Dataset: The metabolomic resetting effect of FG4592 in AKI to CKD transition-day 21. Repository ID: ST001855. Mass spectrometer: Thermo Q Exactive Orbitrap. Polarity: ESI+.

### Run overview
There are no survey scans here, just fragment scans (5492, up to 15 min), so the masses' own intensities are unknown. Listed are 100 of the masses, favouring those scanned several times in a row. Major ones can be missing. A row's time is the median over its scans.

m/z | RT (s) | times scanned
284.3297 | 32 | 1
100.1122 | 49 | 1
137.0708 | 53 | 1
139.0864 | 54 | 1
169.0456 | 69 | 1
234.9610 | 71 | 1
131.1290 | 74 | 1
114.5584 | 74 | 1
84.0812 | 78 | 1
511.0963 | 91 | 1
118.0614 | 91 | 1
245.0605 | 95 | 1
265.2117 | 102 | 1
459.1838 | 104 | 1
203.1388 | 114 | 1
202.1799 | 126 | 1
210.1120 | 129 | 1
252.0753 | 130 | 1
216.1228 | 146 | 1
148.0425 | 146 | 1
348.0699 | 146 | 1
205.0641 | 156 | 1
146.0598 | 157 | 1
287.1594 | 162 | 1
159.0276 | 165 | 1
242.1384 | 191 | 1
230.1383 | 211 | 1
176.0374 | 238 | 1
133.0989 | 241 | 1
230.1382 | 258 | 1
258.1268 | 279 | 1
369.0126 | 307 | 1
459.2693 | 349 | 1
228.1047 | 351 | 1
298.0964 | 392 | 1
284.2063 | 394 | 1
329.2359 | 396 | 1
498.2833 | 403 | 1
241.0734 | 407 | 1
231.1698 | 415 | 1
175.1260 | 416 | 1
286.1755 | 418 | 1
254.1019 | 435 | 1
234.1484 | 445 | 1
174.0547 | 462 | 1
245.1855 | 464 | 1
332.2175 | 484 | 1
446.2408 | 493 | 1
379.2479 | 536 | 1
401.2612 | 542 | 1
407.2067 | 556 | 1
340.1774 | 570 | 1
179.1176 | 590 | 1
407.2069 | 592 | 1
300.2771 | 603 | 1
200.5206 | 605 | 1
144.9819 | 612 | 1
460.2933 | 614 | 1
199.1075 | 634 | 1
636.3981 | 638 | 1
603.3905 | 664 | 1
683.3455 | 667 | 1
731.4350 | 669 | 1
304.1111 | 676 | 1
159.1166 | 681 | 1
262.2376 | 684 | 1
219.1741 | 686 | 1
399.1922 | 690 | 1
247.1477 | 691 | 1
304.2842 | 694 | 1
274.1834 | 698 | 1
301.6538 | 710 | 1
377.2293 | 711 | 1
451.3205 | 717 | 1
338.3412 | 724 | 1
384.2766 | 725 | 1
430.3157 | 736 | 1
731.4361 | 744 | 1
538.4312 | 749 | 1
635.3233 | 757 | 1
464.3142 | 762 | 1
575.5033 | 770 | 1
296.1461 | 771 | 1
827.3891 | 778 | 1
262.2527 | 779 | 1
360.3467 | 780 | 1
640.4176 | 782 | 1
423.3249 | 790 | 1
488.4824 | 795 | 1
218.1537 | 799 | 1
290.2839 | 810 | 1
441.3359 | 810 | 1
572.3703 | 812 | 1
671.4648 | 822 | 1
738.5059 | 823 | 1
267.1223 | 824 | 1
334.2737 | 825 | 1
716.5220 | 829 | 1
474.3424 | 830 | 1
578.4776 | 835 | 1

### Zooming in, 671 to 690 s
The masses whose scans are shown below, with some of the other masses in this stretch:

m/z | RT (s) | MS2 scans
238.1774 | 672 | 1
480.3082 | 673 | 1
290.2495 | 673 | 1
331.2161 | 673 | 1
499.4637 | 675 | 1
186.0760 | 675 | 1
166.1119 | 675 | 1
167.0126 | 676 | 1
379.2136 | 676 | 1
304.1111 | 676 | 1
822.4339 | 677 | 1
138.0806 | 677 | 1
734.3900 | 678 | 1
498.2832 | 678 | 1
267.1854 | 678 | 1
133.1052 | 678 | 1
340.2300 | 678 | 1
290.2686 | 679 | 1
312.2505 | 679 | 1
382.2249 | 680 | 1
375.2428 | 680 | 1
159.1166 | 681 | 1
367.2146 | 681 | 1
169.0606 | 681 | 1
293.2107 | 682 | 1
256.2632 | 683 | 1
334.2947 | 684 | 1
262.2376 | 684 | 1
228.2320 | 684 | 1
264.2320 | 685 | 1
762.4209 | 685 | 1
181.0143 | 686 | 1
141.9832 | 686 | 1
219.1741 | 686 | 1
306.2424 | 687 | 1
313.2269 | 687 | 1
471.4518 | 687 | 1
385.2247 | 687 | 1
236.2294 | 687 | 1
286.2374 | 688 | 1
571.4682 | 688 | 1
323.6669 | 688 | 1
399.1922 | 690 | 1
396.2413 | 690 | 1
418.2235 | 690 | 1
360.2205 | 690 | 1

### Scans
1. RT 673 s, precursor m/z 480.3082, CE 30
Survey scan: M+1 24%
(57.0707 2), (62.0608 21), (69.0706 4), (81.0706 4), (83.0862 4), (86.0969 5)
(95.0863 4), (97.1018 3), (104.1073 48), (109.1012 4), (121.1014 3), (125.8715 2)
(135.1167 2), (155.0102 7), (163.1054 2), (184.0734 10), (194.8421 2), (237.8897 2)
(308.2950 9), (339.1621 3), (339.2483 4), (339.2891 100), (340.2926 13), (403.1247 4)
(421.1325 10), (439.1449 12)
Composition C23H47NO7P+; not identified further. Class: Glycerophospholipids.
Peak assignments:
- 62.0608 C2H8NO+
- 81.0706 C6H9+
- 86.0969 C5H12N+
- 104.1073 C5H14NO+
- 109.1012 C8H13+
- 155.0102 C3H8O5P+
- 184.0734 C5H15NO4P+
- 308.2950 C20H38NO+
- 339.2891 C21H39O3+

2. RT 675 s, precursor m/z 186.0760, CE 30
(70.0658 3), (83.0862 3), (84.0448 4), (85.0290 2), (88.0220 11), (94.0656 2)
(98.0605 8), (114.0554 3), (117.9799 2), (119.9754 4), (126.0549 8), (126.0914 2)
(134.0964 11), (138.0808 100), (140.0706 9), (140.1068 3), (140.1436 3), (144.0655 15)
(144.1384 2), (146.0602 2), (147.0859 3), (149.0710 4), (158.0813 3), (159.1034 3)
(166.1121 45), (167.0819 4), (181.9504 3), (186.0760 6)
Composition C8H12NO4+; not identified further. This scan alone may not settle the call. Some main peaks are unassigned, so the spectrum may be mixed. The spectrum may be mixed.

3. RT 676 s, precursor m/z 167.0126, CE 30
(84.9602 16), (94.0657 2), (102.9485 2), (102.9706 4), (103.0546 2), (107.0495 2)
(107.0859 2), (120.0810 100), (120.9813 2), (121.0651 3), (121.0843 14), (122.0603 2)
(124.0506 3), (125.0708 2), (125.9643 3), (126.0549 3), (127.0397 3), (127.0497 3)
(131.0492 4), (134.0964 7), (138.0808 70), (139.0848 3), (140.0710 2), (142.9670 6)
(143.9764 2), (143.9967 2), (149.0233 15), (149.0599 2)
No confident formula. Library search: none. The spectrum may be mixed.

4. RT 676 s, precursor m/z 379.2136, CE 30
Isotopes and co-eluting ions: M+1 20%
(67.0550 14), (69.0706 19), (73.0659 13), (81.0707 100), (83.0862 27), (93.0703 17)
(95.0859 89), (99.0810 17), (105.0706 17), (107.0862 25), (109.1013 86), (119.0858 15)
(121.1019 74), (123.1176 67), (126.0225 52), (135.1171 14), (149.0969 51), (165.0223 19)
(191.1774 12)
Low-mass fragments fit 149.0969 C10H13O+, 135.1171 C10H15+, 123.1176 C9H15+, 121.1019 C9H13+, 119.0858 C9H11+, 109.1013 C8H13+, 107.0862 C8H11+, 105.0706 C8H9+, 99.0810 C6H11O+, 95.0859 C7H11+, 93.0703 C7H9+, 83.0862 C6H11+, 81.0707 C6H9+, 69.0706 C5H9+, 67.0550 C5H7+. No confident formula. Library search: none.

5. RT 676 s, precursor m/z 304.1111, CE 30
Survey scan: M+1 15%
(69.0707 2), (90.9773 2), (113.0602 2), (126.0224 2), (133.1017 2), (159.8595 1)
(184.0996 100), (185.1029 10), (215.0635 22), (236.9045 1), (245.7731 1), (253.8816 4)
Formula candidates: C15H18N3O2S+ 0.82. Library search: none.

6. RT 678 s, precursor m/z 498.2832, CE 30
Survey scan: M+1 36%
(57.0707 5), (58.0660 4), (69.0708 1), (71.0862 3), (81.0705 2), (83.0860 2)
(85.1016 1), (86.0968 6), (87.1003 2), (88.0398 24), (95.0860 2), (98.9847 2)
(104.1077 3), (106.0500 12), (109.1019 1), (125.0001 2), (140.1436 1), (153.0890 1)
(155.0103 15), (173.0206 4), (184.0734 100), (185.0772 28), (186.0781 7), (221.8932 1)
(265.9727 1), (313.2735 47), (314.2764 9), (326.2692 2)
Tentatively the lipid LPS 16:0 (C22H44NO9P, [M+H]+).
Peak assignments:
- 57.0707 C4H9+
- 58.0660 C3H8N+
- 86.0968 C5H12N+
- 88.0398 C3H6NO2+
- 106.0500 C3H8NO3+
- 155.0103 C3H8O5P+
- 184.0734 C5H15NO4P+
- 313.2735 C19H37O3+

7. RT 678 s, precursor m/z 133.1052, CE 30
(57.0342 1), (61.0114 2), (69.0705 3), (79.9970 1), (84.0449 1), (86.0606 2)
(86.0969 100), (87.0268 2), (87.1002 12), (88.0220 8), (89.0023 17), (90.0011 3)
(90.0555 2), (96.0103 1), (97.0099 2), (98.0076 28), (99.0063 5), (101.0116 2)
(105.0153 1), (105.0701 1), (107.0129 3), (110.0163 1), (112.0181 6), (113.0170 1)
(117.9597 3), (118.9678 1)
Ion C6H14NO2+, likely [M+H]+ of C6H13NO2; structure open. Class: Carboxylic acids and derivatives. What was isolated is the M+1 isotope of that ion. The spectrum may be mixed.

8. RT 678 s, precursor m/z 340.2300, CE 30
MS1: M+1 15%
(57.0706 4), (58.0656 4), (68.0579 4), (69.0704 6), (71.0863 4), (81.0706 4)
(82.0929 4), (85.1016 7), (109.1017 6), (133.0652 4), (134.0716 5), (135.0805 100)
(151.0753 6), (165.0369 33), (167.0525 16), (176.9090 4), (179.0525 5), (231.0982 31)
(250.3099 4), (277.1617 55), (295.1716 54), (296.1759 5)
Composition C19H34NO2S+; not identified further.
Peak assignments:
- 58.0656 C3H8N+
- 69.0704 C5H9+
- 81.0706 C6H9+
- 85.1016 C6H13+
- 109.1017 C8H13+
- 133.0652 C9H9O+
- 135.0805 C9H11O+
- 151.0753 C9H11O2+
- 165.0369 C9H9OS+
- 167.0525 C9H11OS+
- 179.0525 C10H11OS+

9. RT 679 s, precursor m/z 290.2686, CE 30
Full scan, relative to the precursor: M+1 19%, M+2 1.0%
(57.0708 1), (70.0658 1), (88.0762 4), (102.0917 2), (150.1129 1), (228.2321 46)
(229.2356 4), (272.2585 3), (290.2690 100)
Ion C16H36NO3+, likely [M+H]+ of C16H35NO3; structure open.
Structure candidates for C16H35NO3 [M+H]+, most likely first:
- N,N-bis(2-hydroxyethyl)dodecan-1-amine oxide, CCCCCCCCCCCC[N+]([O-])(CCO)CCO, p=0.23
- 2-[decyl-[2-(2-hydroxyethoxy)ethyl]amino]ethanol, CCCCCCCCCCN(CCO)CCOCCO, p=0.21
- 1-[bis(2-hydroxyethyl)amino]dodecan-2-ol, CCCCCCCCCCC(O)CN(CCO)CCO, p=0.05
- none of these, p=0.51
Peak assignments:
- 88.0762 C4H10NO+
- 102.0917 C5H12NO+
- 228.2321 C14H30NO+ (loss of C2H6O2)
- 272.2585 C16H34NO2+ (loss of H2O)
- 290.2690 C16H36NO3+ precursor

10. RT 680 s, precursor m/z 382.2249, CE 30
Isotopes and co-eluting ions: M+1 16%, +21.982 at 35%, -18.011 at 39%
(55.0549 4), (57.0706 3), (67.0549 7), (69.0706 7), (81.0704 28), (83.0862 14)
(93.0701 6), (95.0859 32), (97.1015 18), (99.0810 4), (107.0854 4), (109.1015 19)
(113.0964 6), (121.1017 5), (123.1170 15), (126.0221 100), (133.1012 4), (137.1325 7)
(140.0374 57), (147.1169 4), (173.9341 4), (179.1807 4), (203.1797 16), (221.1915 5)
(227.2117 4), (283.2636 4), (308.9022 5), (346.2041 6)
Formula candidates: C19H33N3O3P+ 0.77; C17H36NO6S+ 0.17. Top candidate: [M+H]+ of C19H32N3O3P. If C19H33N3O3P+: assigned product ions: 203.1797 C15H23+, 147.1169 C11H15+, 137.1325 C10H17+, 133.1012 C10H13+, 123.1170 C9H15+, 121.1017 C9H13+, 109.1015 C8H13+, 107.0854 C8H11+, 97.1015 C7H13+, 95.0859 C7H11+, 93.0701 C7H9+, 83.0862 C6H11+, 81.0704 C6H9+, 69.0706 C5H9+, 67.0549 C5H7+, 55.0549 C4H7+. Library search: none.

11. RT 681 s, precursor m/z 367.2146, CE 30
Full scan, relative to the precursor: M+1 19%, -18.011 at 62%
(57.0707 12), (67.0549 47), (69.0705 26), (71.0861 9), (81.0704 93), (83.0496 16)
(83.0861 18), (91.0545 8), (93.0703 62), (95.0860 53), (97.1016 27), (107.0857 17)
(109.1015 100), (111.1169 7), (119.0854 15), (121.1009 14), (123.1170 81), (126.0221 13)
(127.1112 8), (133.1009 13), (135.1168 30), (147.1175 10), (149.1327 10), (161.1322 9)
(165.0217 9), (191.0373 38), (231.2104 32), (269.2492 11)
Low-mass fragments fit 149.1327 C11H17+, 147.1175 C11H15+, 135.1168 C10H15+, 123.1170 C9H15+, 121.1009 C9H13+, 119.0854 C9H11+, 111.1169 C8H15+, 109.1015 C8H13+, 107.0857 C8H11+, 97.1016 C7H13+, 95.0860 C7H11+, 93.0703 C7H9+, 91.0545 C7H7+, 83.0861 C6H11+, 83.0496 C5H7O+, 81.0704 C6H9+, 71.0861 C5H11+, 69.0705 C5H9+, 67.0549 C5H7+. Formula candidates: C17H35O6S+ 0.30. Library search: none.

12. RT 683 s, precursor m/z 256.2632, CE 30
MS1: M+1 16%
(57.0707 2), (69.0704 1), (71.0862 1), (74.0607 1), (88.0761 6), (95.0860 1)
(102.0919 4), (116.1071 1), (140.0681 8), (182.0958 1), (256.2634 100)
[M+H]+ of C16H33NO: Palmitamide, CCCCCCCCCCCCCCCC(N)=O, or an isomer much like it. Class: Fatty Acyls.
Peak assignments:
- 57.0707 C4H9+
- 69.0704 C5H9+
- 71.0862 C5H11+
- 74.0607 C3H8NO+
- 88.0761 C4H10NO+
- 95.0860 C7H11+
- 102.0919 C5H12NO+
- 116.1071 C6H14NO+
- 256.2634 C16H34NO+ precursor

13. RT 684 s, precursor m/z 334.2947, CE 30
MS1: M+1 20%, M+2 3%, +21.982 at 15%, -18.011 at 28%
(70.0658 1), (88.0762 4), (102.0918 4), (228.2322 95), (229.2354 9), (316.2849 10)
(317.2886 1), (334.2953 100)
Ion C18H40NO4+, likely [M+H]+ of C18H39NO4; structure open. Class: Organonitrogen compounds.
Structure candidates for C18H39NO4 [M+H]+, most likely first:
- CCCCCCCCCCN(CCO)CCOCCOCCO (in silico), p=0.17
- none of these, p=0.83
Peak assignments:
- 88.0762 C4H10NO+
- 228.2322 C14H30NO+
- 316.2849 C18H38NO3+ (loss of H2O)
- 334.2953 C18H40NO4+ precursor

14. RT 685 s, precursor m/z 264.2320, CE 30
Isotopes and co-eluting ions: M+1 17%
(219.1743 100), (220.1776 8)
Composition C17H30NO+; not identified further. Class: Benzene and substituted derivatives.
Peak assignments:
- 219.1743 C15H23O+ (loss of C2H7N)

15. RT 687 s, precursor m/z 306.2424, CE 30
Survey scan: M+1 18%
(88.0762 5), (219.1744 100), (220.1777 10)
Composition C19H32NO2+; not identified further. Class: Benzene and substituted derivatives.
Peak assignments:
- 88.0762 C4H10NO+
- 219.1744 C15H23O+ (loss of C4H9NO)

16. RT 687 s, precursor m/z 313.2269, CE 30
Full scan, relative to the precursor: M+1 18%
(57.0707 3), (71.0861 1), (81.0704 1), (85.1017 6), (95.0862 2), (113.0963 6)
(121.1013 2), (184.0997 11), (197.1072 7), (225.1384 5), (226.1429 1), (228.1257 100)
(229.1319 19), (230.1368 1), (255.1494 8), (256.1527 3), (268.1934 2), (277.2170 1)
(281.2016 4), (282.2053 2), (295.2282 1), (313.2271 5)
Level 3: related to the [M+H]+ ion of N-(4-Methylpentan-2-yl)-N-phenylbenzene-1,4-diamine, CC(C)CC(C)N(c1ccccc1)c1ccc(N)cc1, with +C2H4O (+44.0262 Da). So [M+H]+ of C20H28N2O. The formula is firmer than the structure.
Peak assignments:
- 57.0707 C4H9+
- 85.1017 C6H13+
- 184.0997 C12H12N2+•
- 228.1257 C14H16N2O+•
- 255.1494 C16H19N2O+ (loss of C4H10)
- 313.2271 C20H29N2O+ precursor

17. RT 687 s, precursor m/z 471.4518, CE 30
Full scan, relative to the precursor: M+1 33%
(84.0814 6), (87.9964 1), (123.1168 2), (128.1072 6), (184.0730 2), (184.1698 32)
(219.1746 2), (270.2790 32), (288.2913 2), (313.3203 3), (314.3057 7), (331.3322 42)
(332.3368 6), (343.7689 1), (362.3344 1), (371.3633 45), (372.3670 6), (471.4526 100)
Ion C28H59N2O3+, likely [M+H]+ of C28H58N2O3; structure open.
Peak assignments:
- 84.0814 C5H10N+
- 128.1072 C7H14NO+
- 184.1698 C11H22NO+
- 270.2790 C17H36NO+
- 314.3057 C19H40NO2+
- 331.3322 C19H43N2O2+
- 371.3633 C22H47N2O2+
- 471.4526 C28H59N2O3+ precursor

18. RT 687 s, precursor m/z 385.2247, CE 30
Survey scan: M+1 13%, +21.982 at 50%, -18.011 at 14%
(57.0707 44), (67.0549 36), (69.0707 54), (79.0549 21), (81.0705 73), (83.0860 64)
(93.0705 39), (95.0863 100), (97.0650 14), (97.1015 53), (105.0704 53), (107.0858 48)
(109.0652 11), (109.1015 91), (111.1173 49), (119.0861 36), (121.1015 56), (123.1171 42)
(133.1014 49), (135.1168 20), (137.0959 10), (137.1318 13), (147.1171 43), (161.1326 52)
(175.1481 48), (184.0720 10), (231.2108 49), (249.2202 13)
Low-mass fragments fit 161.1326 C12H17+, 147.1171 C11H15+, 135.1168 C10H15+, 133.1014 C10H13+, 123.1171 C9H15+, 121.1015 C9H13+, 119.0861 C9H11+, 111.1173 C8H15+, 109.1015 C8H13+, 109.0652 C7H9O+, 107.0858 C8H11+, 105.0704 C8H9+, 97.1015 C7H13+, 97.0650 C6H9O+, 95.0863 C7H11+, 93.0705 C7H9+, 83.0860 C6H11+, 81.0705 C6H9+, 79.0549 C6H7+, 67.0549 C5H7+. No confident formula. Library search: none.

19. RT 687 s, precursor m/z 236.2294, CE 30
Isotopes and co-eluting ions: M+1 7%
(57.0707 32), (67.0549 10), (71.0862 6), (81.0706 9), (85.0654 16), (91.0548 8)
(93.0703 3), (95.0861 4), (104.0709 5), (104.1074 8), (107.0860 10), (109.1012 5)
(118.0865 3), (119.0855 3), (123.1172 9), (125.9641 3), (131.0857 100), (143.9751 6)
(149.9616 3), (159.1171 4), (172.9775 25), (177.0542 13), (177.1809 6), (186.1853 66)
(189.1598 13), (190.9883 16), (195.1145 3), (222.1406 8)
No confident formula. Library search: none.

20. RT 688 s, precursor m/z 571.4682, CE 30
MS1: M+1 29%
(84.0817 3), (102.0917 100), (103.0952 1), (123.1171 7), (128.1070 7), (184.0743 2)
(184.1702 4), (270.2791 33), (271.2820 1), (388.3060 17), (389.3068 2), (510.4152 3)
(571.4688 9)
Best ion formula, uncertain: C32H63N2O6+.
Peak assignments:
- 102.0917 C5H12NO+
- 123.1171 C9H15+
- 128.1070 C7H14NO+
- 184.1702 C11H22NO+
- 270.2791 C17H36NO+
- 388.3060 C21H42NO5+
- 571.4688 C32H63N2O6+ precursor

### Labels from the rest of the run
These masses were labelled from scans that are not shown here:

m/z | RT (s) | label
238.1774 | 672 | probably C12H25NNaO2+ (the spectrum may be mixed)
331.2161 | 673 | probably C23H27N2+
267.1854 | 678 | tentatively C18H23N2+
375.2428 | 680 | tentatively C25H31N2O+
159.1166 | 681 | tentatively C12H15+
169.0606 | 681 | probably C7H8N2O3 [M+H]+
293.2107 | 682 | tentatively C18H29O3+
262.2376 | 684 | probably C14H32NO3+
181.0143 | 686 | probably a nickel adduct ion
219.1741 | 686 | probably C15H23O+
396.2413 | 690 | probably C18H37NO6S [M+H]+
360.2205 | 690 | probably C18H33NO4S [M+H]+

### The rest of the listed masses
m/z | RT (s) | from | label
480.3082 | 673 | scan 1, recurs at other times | C23H47NO7P+ (perhaps background, or a peak's tail)
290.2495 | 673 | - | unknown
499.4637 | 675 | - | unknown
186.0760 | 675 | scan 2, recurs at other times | probably C8H12NO4+ (the spectrum may be mixed) (perhaps background, or a peak's tail)
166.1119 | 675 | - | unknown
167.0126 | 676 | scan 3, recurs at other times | unknown (perhaps background, or a peak's tail)
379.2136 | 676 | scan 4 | unknown
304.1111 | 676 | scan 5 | unknown
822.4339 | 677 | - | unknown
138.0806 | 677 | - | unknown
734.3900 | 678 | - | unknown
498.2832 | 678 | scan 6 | tentatively LPS 16:0, C22H44NO9P [M+H]+
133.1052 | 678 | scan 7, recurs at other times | perhaps an isotope peak of C6H14NO2+ (perhaps background, or a peak's tail)
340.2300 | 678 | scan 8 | C19H34NO2S+
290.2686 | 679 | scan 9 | probably C16H35NO3 [M+H]+
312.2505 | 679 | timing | probably [M+Na]+ of the molecule that gives 290.2686 (C16H35NO3)
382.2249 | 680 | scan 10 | unknown
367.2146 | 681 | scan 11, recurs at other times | unknown (perhaps background, or a peak's tail)
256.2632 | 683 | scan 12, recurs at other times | Palmitamide or an isomer, C16H33NO [M+H]+, usually a lab contaminant (perhaps background, or a peak's tail)
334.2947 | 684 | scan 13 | probably C18H39NO4 [M+H]+
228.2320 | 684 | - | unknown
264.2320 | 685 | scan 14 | C17H30NO+
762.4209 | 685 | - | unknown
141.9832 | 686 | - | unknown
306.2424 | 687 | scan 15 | C19H32NO2+
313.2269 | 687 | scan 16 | probably C20H28N2O [M+H]+
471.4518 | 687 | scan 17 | probably C28H58N2O3 [M+H]+
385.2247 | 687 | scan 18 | unknown
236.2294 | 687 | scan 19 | unknown
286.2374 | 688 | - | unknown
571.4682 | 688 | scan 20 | tentatively C32H63N2O6+
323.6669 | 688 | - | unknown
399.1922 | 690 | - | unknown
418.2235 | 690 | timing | probably [M+Na]+ of the molecule that gives 396.2413 (C18H37NO6S)

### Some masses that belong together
- At 679 s, 2 masses probably come from one molecule, C16H35NO3: 290.2686 [M+H]+ and 312.2505 [M+Na]+.
- At 690 s, 2 masses probably come from one molecule, C18H37NO6S: 396.2413 [M+H]+ and 418.2235 [M+Na]+.